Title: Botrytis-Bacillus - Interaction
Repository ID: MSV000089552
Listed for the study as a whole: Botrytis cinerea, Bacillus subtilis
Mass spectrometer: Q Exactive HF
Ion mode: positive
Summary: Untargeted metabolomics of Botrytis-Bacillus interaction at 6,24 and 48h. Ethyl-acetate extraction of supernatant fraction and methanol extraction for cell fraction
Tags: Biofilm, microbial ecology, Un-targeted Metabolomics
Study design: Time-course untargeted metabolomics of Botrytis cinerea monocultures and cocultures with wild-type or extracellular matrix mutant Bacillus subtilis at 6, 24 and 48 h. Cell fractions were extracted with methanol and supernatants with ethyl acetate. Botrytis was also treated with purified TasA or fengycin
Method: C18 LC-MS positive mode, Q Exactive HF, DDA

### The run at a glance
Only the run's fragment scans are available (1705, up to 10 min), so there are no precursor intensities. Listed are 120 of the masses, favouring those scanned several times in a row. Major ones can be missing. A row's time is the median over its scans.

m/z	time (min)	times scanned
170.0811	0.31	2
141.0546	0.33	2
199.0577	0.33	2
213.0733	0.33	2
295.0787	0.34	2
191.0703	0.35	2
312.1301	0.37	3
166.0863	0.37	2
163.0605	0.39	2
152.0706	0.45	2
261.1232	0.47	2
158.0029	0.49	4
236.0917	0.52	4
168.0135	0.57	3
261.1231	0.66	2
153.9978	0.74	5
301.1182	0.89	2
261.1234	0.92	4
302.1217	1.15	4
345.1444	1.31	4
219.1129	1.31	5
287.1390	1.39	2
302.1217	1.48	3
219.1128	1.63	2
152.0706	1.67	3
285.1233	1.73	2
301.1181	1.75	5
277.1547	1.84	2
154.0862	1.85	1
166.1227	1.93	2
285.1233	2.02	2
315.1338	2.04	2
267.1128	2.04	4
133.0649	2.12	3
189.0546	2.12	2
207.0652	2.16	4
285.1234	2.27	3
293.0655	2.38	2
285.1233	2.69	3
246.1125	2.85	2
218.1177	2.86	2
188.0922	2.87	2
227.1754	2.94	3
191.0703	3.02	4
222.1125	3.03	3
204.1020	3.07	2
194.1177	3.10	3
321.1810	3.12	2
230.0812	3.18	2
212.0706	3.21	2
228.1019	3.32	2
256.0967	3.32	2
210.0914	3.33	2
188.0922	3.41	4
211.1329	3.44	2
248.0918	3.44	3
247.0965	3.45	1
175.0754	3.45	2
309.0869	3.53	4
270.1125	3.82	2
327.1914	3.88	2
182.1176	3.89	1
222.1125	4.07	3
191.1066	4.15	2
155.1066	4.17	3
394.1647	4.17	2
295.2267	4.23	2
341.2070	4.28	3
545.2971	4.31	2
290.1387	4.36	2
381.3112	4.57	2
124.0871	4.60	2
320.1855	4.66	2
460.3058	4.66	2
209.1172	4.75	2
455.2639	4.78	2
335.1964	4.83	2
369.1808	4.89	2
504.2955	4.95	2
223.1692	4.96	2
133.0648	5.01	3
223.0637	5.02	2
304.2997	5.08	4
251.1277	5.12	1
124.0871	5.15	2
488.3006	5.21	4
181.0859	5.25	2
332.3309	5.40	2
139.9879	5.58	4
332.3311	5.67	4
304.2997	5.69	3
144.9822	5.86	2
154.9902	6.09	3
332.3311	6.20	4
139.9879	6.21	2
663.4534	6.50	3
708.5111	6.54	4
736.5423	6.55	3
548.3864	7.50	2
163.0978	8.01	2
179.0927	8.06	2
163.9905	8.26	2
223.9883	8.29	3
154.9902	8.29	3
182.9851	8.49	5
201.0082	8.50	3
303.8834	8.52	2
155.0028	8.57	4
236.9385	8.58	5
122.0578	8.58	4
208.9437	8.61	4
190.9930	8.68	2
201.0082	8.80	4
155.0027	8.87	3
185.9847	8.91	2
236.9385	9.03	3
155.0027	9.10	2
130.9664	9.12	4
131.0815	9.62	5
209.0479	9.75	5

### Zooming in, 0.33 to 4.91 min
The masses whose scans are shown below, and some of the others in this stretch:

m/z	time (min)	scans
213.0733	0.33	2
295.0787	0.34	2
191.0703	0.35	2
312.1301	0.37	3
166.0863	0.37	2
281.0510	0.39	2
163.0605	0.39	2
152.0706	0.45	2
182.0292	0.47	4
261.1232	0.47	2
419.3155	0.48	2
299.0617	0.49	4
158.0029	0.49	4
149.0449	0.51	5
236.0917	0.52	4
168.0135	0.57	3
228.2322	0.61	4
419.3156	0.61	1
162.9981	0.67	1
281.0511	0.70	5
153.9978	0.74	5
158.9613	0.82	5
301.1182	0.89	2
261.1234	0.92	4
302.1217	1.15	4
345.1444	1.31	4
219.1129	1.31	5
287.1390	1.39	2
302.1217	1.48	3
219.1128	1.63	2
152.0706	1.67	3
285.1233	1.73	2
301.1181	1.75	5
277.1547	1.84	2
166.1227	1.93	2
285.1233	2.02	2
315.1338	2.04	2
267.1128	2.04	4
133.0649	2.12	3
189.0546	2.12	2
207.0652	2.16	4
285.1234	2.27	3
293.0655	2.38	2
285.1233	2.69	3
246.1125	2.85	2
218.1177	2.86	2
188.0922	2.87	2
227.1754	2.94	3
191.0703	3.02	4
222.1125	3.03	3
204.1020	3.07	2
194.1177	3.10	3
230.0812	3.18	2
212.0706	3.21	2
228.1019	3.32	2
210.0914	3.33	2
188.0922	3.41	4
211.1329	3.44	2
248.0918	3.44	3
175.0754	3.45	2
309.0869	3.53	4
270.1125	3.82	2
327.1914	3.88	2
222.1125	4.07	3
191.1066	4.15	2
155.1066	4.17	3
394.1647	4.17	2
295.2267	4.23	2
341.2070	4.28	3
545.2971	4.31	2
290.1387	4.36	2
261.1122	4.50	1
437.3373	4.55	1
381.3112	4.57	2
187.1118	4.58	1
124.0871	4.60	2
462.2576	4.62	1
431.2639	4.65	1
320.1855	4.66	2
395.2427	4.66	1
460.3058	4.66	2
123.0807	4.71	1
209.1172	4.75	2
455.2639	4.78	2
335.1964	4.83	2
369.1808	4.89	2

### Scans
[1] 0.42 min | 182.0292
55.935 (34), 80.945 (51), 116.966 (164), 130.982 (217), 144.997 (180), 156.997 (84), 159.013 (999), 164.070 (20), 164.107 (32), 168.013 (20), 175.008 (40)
Reads as inorganic or metal-containing ion. A better scan would help confirm this. Estimated probability 0.78.

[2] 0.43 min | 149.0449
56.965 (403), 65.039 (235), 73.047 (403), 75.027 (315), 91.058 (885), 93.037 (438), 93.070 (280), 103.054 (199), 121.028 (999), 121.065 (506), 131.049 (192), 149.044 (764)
No formula scored well. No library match.

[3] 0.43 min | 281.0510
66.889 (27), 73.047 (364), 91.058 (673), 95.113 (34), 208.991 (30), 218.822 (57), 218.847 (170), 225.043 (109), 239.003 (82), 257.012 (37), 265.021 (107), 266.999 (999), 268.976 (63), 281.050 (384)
Reads as siloxane background ion. Estimated probability 0.95.

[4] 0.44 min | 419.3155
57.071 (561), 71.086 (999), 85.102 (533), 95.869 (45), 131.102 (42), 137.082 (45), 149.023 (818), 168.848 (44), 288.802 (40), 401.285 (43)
C26H43O4+; most likely C26H42O4 as [M+H]+. No structure assigned. Estimated probability 0.97. Likely class: Benzene and substituted derivatives.
Peak formulas, by exact mass: 57.071 C4H9+; 71.086 C5H11+; 85.102 C6H13+; 137.082 C5H13O4+; 149.023 C8H5O3+

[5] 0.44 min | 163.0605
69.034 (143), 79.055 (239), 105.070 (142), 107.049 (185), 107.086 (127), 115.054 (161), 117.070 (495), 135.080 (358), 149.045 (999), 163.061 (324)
Reads as siloxane background ion. Estimated probability 0.95.

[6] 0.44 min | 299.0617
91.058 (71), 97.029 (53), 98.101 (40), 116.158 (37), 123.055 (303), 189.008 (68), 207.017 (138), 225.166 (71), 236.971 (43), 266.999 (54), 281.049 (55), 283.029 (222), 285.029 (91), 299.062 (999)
Low-mass fragments fit 97.029 C5H5O2+. No formula scored well. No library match.

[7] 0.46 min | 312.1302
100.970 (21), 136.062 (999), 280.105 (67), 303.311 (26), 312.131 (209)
C12H18N5O5+; most likely C12H17N5O5 as [M+H]+. No structure assigned. Estimated probability 0.75. Likely class: Purine nucleosides.
Peak formulas, by exact mass: 136.062 C5H6N5+; 280.105 C11H14N5O4+ loss of CH4O; 312.131 precursor
Chance of each structure for C12H17N5O5 [M+H]+: 7-(6-aminopurin-9-yl)-2-(hydroxymethyl)oxepane-3,4,5-triol, Nc1ncnc2c1ncn2C1CC(O)C(O)C(O)C(CO)O1, p=14%; Nc1ncnc2c1ncn2C1OC(C(O)CO)C(CO)C1O, p=5%; 2-(6-aminopurin-9-yl)-7-(hydroxymethyl)oxepane-3,4,6-triol, Nc1ncnc2c1ncn2C1OC(CO)C(O)CC(O)C1O, p=3%; none of these, p=78%

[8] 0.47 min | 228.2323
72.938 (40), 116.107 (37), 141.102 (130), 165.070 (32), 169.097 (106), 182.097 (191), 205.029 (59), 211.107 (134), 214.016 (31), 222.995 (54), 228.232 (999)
Ion formula probably C14H30NO+. A better scan would help confirm this.

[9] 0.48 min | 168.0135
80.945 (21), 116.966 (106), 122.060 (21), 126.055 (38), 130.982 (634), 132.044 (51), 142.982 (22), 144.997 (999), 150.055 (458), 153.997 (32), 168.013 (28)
Reads as inorganic or metal-containing ion. A better scan would help confirm this. Estimated probability 0.78.

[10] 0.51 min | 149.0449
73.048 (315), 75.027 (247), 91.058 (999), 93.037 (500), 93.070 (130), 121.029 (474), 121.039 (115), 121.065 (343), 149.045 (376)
No formula scored well. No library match.

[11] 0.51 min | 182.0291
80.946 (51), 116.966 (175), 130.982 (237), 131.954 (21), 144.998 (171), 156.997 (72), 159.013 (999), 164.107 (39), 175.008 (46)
Reads as inorganic or metal-containing ion. A better scan would help confirm this. Estimated probability 0.78.

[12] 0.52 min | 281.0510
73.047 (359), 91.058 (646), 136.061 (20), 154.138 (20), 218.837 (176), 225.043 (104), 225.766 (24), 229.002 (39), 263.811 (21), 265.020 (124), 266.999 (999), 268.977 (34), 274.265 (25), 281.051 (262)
Reads as siloxane background ion. Estimated probability 0.95.

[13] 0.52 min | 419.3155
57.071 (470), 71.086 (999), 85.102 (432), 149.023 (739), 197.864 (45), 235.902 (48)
C26H43O4+; most likely C26H42O4 as [M+H]+. No structure assigned. Estimated probability 0.98. Likely class: Benzene and substituted derivatives.
Peak formulas, by exact mass: 57.071 C4H9+; 71.086 C5H11+; 85.102 C6H13+; 149.023 C8H5O3+

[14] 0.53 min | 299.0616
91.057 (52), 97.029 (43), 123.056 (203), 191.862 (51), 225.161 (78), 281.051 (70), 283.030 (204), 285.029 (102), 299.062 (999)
Losses from the precursor: H2O to 281.051. Low-mass fragments fit 97.029 C5H5O2+. No formula scored well. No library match.

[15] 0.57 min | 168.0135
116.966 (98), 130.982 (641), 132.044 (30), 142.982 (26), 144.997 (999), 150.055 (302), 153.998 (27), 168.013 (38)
Reads as inorganic or metal-containing ion. A better scan would help confirm this. Estimated probability 0.78.

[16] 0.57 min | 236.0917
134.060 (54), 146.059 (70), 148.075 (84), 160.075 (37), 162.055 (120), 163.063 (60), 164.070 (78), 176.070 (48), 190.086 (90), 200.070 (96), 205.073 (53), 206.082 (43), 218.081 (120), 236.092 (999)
C12H14NO4+; most likely C12H13NO4 as [M+H]+. No structure assigned. Estimated probability 0.83.
Peak formulas, by exact mass: 134.060 C8H8NO+; 146.059 C9H8NO+ loss of C3H6O3; 148.075 C9H10NO+ loss of C3H4O3; 160.075 C10H10NO+ loss of C2H4O3; 162.055 C9H8NO2+ loss of C3H6O2; 163.063 C9H9NO2+•; 164.070 C9H10NO2+ loss of C3H4O2; 190.086 C11H12NO2+ loss of CH2O2; 200.070 C12H10NO2+ loss of 2 H2O; 205.073 C11H11NO3+•; 206.082 C11H12NO3+ loss of CH2O; 218.081 C12H12NO3+ loss of H2O; 236.092 precursor

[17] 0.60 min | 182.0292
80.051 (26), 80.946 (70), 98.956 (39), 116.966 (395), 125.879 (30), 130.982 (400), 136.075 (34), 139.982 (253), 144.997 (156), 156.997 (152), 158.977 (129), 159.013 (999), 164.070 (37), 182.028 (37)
Reads as inorganic or metal-containing ion. Estimated probability 0.80.

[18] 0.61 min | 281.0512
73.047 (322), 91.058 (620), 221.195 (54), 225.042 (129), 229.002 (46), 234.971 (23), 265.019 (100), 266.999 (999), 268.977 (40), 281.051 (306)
Reads as siloxane background ion. Estimated probability 0.95.

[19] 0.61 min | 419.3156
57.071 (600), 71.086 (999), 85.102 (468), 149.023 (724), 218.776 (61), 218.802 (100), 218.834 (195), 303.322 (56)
C26H43O4+; most likely C26H42O4 as [M+H]+. No structure assigned. Estimated probability 0.96. Likely class: Benzene and substituted derivatives.
Peak formulas, by exact mass: 57.071 C4H9+; 71.086 C5H11+; 85.102 C6H13+; 149.023 C8H5O3+

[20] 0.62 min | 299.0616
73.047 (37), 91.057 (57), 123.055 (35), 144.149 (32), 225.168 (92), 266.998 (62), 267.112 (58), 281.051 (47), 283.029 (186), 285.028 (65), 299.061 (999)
Reads as metal adduct ion. Estimated probability 0.52.

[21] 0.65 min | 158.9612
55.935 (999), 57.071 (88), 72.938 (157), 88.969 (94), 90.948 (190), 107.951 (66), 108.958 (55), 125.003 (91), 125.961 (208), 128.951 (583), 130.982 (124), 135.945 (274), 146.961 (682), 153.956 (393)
Reads as inorganic or metal-containing ion. Estimated probability 0.80.

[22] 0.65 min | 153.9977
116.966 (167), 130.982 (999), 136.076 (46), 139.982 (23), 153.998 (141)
Reads as inorganic or metal-containing ion. Estimated probability 0.80.

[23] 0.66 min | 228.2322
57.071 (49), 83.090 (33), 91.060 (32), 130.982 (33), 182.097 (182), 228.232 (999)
Ion formula probably C14H30NO+.

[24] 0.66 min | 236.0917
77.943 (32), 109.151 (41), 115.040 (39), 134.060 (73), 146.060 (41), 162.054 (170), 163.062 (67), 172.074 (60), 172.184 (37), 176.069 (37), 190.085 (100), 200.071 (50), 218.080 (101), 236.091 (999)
The ion is C12H14NO4+. A better scan would help confirm this.

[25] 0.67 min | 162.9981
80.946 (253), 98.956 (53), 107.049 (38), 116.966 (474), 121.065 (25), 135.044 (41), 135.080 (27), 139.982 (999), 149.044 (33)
Reads as inorganic or metal-containing ion. Estimated probability 0.80.

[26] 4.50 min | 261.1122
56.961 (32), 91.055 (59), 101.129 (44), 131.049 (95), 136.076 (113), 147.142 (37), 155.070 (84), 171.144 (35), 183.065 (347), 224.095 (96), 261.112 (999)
The ion is C15H17O4+. Estimated probability 0.91.
Peak formulas, by exact mass: 91.055 C7H7+; 131.049 C9H7O+; 155.070 C8H11O3+; 183.065 C9H11O4+ loss of C6H6; 261.112 precursor

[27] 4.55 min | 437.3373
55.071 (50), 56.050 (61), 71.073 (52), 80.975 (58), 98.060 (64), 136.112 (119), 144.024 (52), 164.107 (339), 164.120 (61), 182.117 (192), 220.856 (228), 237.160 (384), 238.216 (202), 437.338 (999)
The ion is C25H45N2O4+. Estimated probability 0.98.
Peak formulas, by exact mass: 56.050 C3H6N+; 98.060 C5H8NO+; 136.112 C9H14N+; 164.107 C10H14NO+; 164.120 C11H16O+•; 182.117 C10H16NO2+; 237.160 C13H21N2O2+; 437.338 precursor

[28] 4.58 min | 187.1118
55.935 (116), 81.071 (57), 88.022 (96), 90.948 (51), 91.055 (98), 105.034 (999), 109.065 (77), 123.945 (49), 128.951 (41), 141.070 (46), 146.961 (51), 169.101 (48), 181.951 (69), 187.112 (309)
The ion is C13H15O+. Estimated probability 0.99.
Peak formulas, by exact mass: 81.071 C6H9+; 91.055 C7H7+ loss of C6H8O; 105.034 C7H5O+ loss of C6H10; 109.065 C7H9O+ loss of C6H6; 141.070 C11H9+ loss of C2H6O; 169.101 C13H13+ loss of H2O; 187.112 precursor

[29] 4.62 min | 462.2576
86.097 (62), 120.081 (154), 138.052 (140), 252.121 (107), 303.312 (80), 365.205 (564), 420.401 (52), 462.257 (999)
C22H37N3NaO6+; most likely C22H37N3O6 as [M+Na]+. No structure assigned. Estimated probability 0.95. Likely class: Carboxylic acids and derivatives.
Peak formulas, by exact mass: 86.097 C5H12N+; 120.081 C8H10N+; 138.052 C5H9NNaO2+; 252.121 C11H19NNaO4+; 365.205 C17H30N2NaO5+ loss of C5H7NO; 462.257 precursor

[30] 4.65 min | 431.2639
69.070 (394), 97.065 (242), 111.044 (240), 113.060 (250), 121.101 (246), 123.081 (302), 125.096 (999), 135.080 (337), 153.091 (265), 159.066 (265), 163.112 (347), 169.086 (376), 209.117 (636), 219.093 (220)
C22H39O8+; most likely C22H38O8 as [M+H]+. No structure assigned. Estimated probability 0.98.
Peak formulas, by exact mass: 69.070 C5H9+; 97.065 C6H9O+; 111.044 C6H7O2+; 113.060 C6H9O2+; 121.101 C9H13+; 123.081 C8H11O+; 125.096 C8H13O+; 135.080 C9H11O+; 153.091 C9H13O2+; 159.066 C7H11O4+; 163.112 C11H15O+; 169.086 C9H13O3+; 209.117 C12H17O3+

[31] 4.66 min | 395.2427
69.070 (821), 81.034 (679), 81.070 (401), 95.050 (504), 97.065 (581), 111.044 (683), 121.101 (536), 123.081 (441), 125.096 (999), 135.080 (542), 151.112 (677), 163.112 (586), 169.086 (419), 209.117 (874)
Comes out with scan 30, and together they fit one molecule, C22H38O8, as [M+H]+ there and [M+H-2H2O]+ here. So this ion is probably C22H35O6+.
Peak formulas, by exact mass: 69.070 C5H9+; 81.034 C5H5O+; 81.070 C6H9+; 95.050 C6H7O+; 97.065 C6H9O+; 111.044 C6H7O2+; 121.101 C9H13+; 123.081 C8H11O+; 125.096 C8H13O+; 135.080 C9H11O+; 151.112 C10H15O+; 163.112 C11H15O+; 169.086 C9H13O3+; 209.117 C12H17O3+

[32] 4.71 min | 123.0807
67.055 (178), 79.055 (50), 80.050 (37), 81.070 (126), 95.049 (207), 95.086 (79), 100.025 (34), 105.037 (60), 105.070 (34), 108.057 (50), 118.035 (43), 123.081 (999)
C8H11O+; most likely C8H10O as [M+H]+. No structure assigned. Estimated probability 0.90.
Peak formulas, by exact mass: 67.055 C5H7+ loss of C3H4O; 79.055 C6H7+ loss of C2H4O; 81.070 C6H9+ loss of C2H2O; 95.049 C6H7O+ loss of C2H4; 95.086 C7H11+ loss of CO; 105.070 C8H9+ loss of H2O; 108.057 C7H8O+•; 123.081 precursor
Chance of each structure for C8H10O [M+H]+: 4-Ethylphenol, CCc1ccc(O)cc1, p=28%; 2-Ethylphenol, CCc1ccccc1O, p=5%; 3-Ethylphenol, CCc1cccc(O)c1, p=5%; none of these, p=62%

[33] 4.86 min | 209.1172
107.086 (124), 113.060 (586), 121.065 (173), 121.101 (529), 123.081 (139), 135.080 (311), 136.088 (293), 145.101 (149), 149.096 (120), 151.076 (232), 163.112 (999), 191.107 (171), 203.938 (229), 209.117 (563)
The ion is C12H17O3+. Estimated probability 1.00.
Peak formulas, by exact mass: 107.086 C8H11+; 113.060 C6H9O2+ loss of C6H8O; 121.065 C8H9O+ loss of C4H8O2; 121.101 C9H13+ loss of C3H4O3; 123.081 C8H11O+ loss of C4H6O2; 135.080 C9H11O+ loss of C3H6O2; 136.088 C9H12O+•; 145.101 C11H13+ loss of CH2O2 + H2O; 149.096 C10H13O+ loss of C2H4O2; 151.076 C9H11O2+ loss of C3H6O; 163.112 C11H15O+ loss of CH2O2; 191.107 C12H15O2+ loss of H2O; 209.117 precursor

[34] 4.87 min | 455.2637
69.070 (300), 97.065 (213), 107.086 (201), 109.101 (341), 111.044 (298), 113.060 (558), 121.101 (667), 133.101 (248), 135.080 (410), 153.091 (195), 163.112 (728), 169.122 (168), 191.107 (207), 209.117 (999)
The ion is C24H39O8+. Estimated probability 0.99.
Peak formulas, by exact mass: 69.070 C5H9+; 97.065 C6H9O+; 107.086 C8H11+; 109.101 C8H13+; 111.044 C6H7O2+; 113.060 C6H9O2+; 121.101 C9H13+; 133.101 C10H13+; 135.080 C9H11O+; 153.091 C9H13O2+; 163.112 C11H15O+; 169.122 C10H17O2+; 191.107 C12H15O2+; 209.117 C12H17O3+

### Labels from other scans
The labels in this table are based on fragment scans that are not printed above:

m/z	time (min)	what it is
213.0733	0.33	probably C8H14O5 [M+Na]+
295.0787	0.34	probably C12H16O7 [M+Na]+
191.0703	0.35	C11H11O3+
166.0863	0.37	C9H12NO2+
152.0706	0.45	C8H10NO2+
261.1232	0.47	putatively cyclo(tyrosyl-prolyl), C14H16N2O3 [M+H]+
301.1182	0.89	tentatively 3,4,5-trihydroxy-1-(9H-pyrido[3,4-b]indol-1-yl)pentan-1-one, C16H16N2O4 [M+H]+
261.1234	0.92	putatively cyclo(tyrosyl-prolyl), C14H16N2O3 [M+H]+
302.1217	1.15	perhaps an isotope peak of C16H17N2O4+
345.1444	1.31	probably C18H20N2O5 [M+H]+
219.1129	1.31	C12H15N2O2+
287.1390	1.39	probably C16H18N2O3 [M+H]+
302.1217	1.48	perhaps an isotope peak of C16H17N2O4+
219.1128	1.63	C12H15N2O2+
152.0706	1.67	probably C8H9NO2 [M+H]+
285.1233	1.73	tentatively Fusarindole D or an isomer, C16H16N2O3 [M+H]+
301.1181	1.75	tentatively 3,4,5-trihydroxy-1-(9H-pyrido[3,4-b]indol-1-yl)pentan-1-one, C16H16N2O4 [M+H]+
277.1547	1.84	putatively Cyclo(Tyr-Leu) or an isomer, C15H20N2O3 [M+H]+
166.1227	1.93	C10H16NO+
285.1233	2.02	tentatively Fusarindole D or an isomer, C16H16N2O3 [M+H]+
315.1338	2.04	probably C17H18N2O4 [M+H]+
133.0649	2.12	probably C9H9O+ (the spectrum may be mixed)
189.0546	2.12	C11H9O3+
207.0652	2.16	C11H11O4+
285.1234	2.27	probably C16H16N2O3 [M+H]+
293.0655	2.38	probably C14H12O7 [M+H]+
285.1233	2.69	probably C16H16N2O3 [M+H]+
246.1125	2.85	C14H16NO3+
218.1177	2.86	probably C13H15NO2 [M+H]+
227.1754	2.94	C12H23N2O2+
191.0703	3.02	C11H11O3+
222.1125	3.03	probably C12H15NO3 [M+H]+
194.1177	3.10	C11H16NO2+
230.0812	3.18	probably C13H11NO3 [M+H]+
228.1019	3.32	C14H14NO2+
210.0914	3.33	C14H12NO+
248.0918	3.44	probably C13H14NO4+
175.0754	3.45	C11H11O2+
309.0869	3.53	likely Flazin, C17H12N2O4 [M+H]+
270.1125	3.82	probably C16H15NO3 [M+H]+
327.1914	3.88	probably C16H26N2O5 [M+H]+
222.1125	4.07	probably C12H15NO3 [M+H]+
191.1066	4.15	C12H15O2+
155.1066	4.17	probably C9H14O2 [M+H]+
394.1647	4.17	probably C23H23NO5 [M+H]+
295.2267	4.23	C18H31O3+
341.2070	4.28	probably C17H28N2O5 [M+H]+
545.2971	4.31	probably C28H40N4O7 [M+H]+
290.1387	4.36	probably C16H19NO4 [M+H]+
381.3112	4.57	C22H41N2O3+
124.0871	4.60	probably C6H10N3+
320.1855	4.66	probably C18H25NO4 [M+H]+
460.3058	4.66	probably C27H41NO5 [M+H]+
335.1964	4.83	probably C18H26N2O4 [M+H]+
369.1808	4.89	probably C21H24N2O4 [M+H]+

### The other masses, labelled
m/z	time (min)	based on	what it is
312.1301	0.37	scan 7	probably C12H17N5O5 [M+H]+
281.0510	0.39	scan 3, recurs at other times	probably a siloxane background ion (perhaps background, or a peak's tail)
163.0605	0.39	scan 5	probably a siloxane background ion
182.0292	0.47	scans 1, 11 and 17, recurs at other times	probably an inorganic or metal-containing ion (perhaps background, or a peak's tail)
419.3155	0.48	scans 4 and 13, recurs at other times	probably C26H42O4 [M+H]+ (perhaps background, or a peak's tail)
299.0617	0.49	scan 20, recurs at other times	probably a metal adduct ion (perhaps background, or a peak's tail)
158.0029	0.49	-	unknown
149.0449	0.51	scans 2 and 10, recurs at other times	unknown (perhaps background, or a peak's tail)
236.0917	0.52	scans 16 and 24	probably C12H13NO4 [M+H]+
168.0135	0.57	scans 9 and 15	probably an inorganic or metal-containing ion
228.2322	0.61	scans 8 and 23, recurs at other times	tentatively C14H30NO+ (perhaps background, or a peak's tail)
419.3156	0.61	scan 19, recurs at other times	probably C26H42O4 [M+H]+ (perhaps background, or a peak's tail)
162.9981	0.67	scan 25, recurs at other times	probably an inorganic or metal-containing ion (perhaps background, or a peak's tail)
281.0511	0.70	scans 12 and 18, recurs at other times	probably a siloxane background ion (perhaps background, or a peak's tail)
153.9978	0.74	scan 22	probably an inorganic or metal-containing ion
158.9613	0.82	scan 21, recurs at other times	probably an inorganic or metal-containing ion (perhaps background, or a peak's tail)
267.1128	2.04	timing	probably [M+H-H2O]+ of the molecule that gives 285.1233 (tentatively Fusarindole D or an isomer)
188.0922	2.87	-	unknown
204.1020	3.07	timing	probably [M+H-H2O]+ of the molecule that gives 222.1125 (C12H15NO3)
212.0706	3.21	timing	probably [M+H-H2O]+ of the molecule that gives 230.0812 (C13H11NO3)
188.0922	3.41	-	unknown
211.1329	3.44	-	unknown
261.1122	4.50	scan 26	C15H17O4+
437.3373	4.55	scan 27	C25H45N2O4+
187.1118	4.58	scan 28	C13H15O+
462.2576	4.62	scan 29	probably C22H37N3O6 [M+Na]+
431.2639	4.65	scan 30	probably C22H38O8 [M+H]+
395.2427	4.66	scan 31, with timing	probably [M+H-2H2O]+ of the molecule that gives 431.2639 (C22H38O8)
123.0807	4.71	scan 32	probably C8H10O [M+H]+
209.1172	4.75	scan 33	C12H17O3+
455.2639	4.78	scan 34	C24H39O8+

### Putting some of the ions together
- At 2.02 min, 2 masses probably come from one molecule, tentatively Fusarindole D or an isomer (C16H16N2O3): 285.1233 [M+H]+ and 267.1128 [M+H-H2O]+.
- At 3.03 min, 2 masses probably come from one molecule, C12H15NO3: 222.1125 [M+H]+ and 204.1020 [M+H-H2O]+.
- At 3.18 min, 2 masses probably come from one molecule, C13H11NO3: 230.0812 [M+H]+ and 212.0706 [M+H-H2O]+.
- At 4.65 min, 2 masses probably come from one molecule, C22H38O8: 431.2639 [M+H]+ and 395.2427 [M+H-2H2O]+.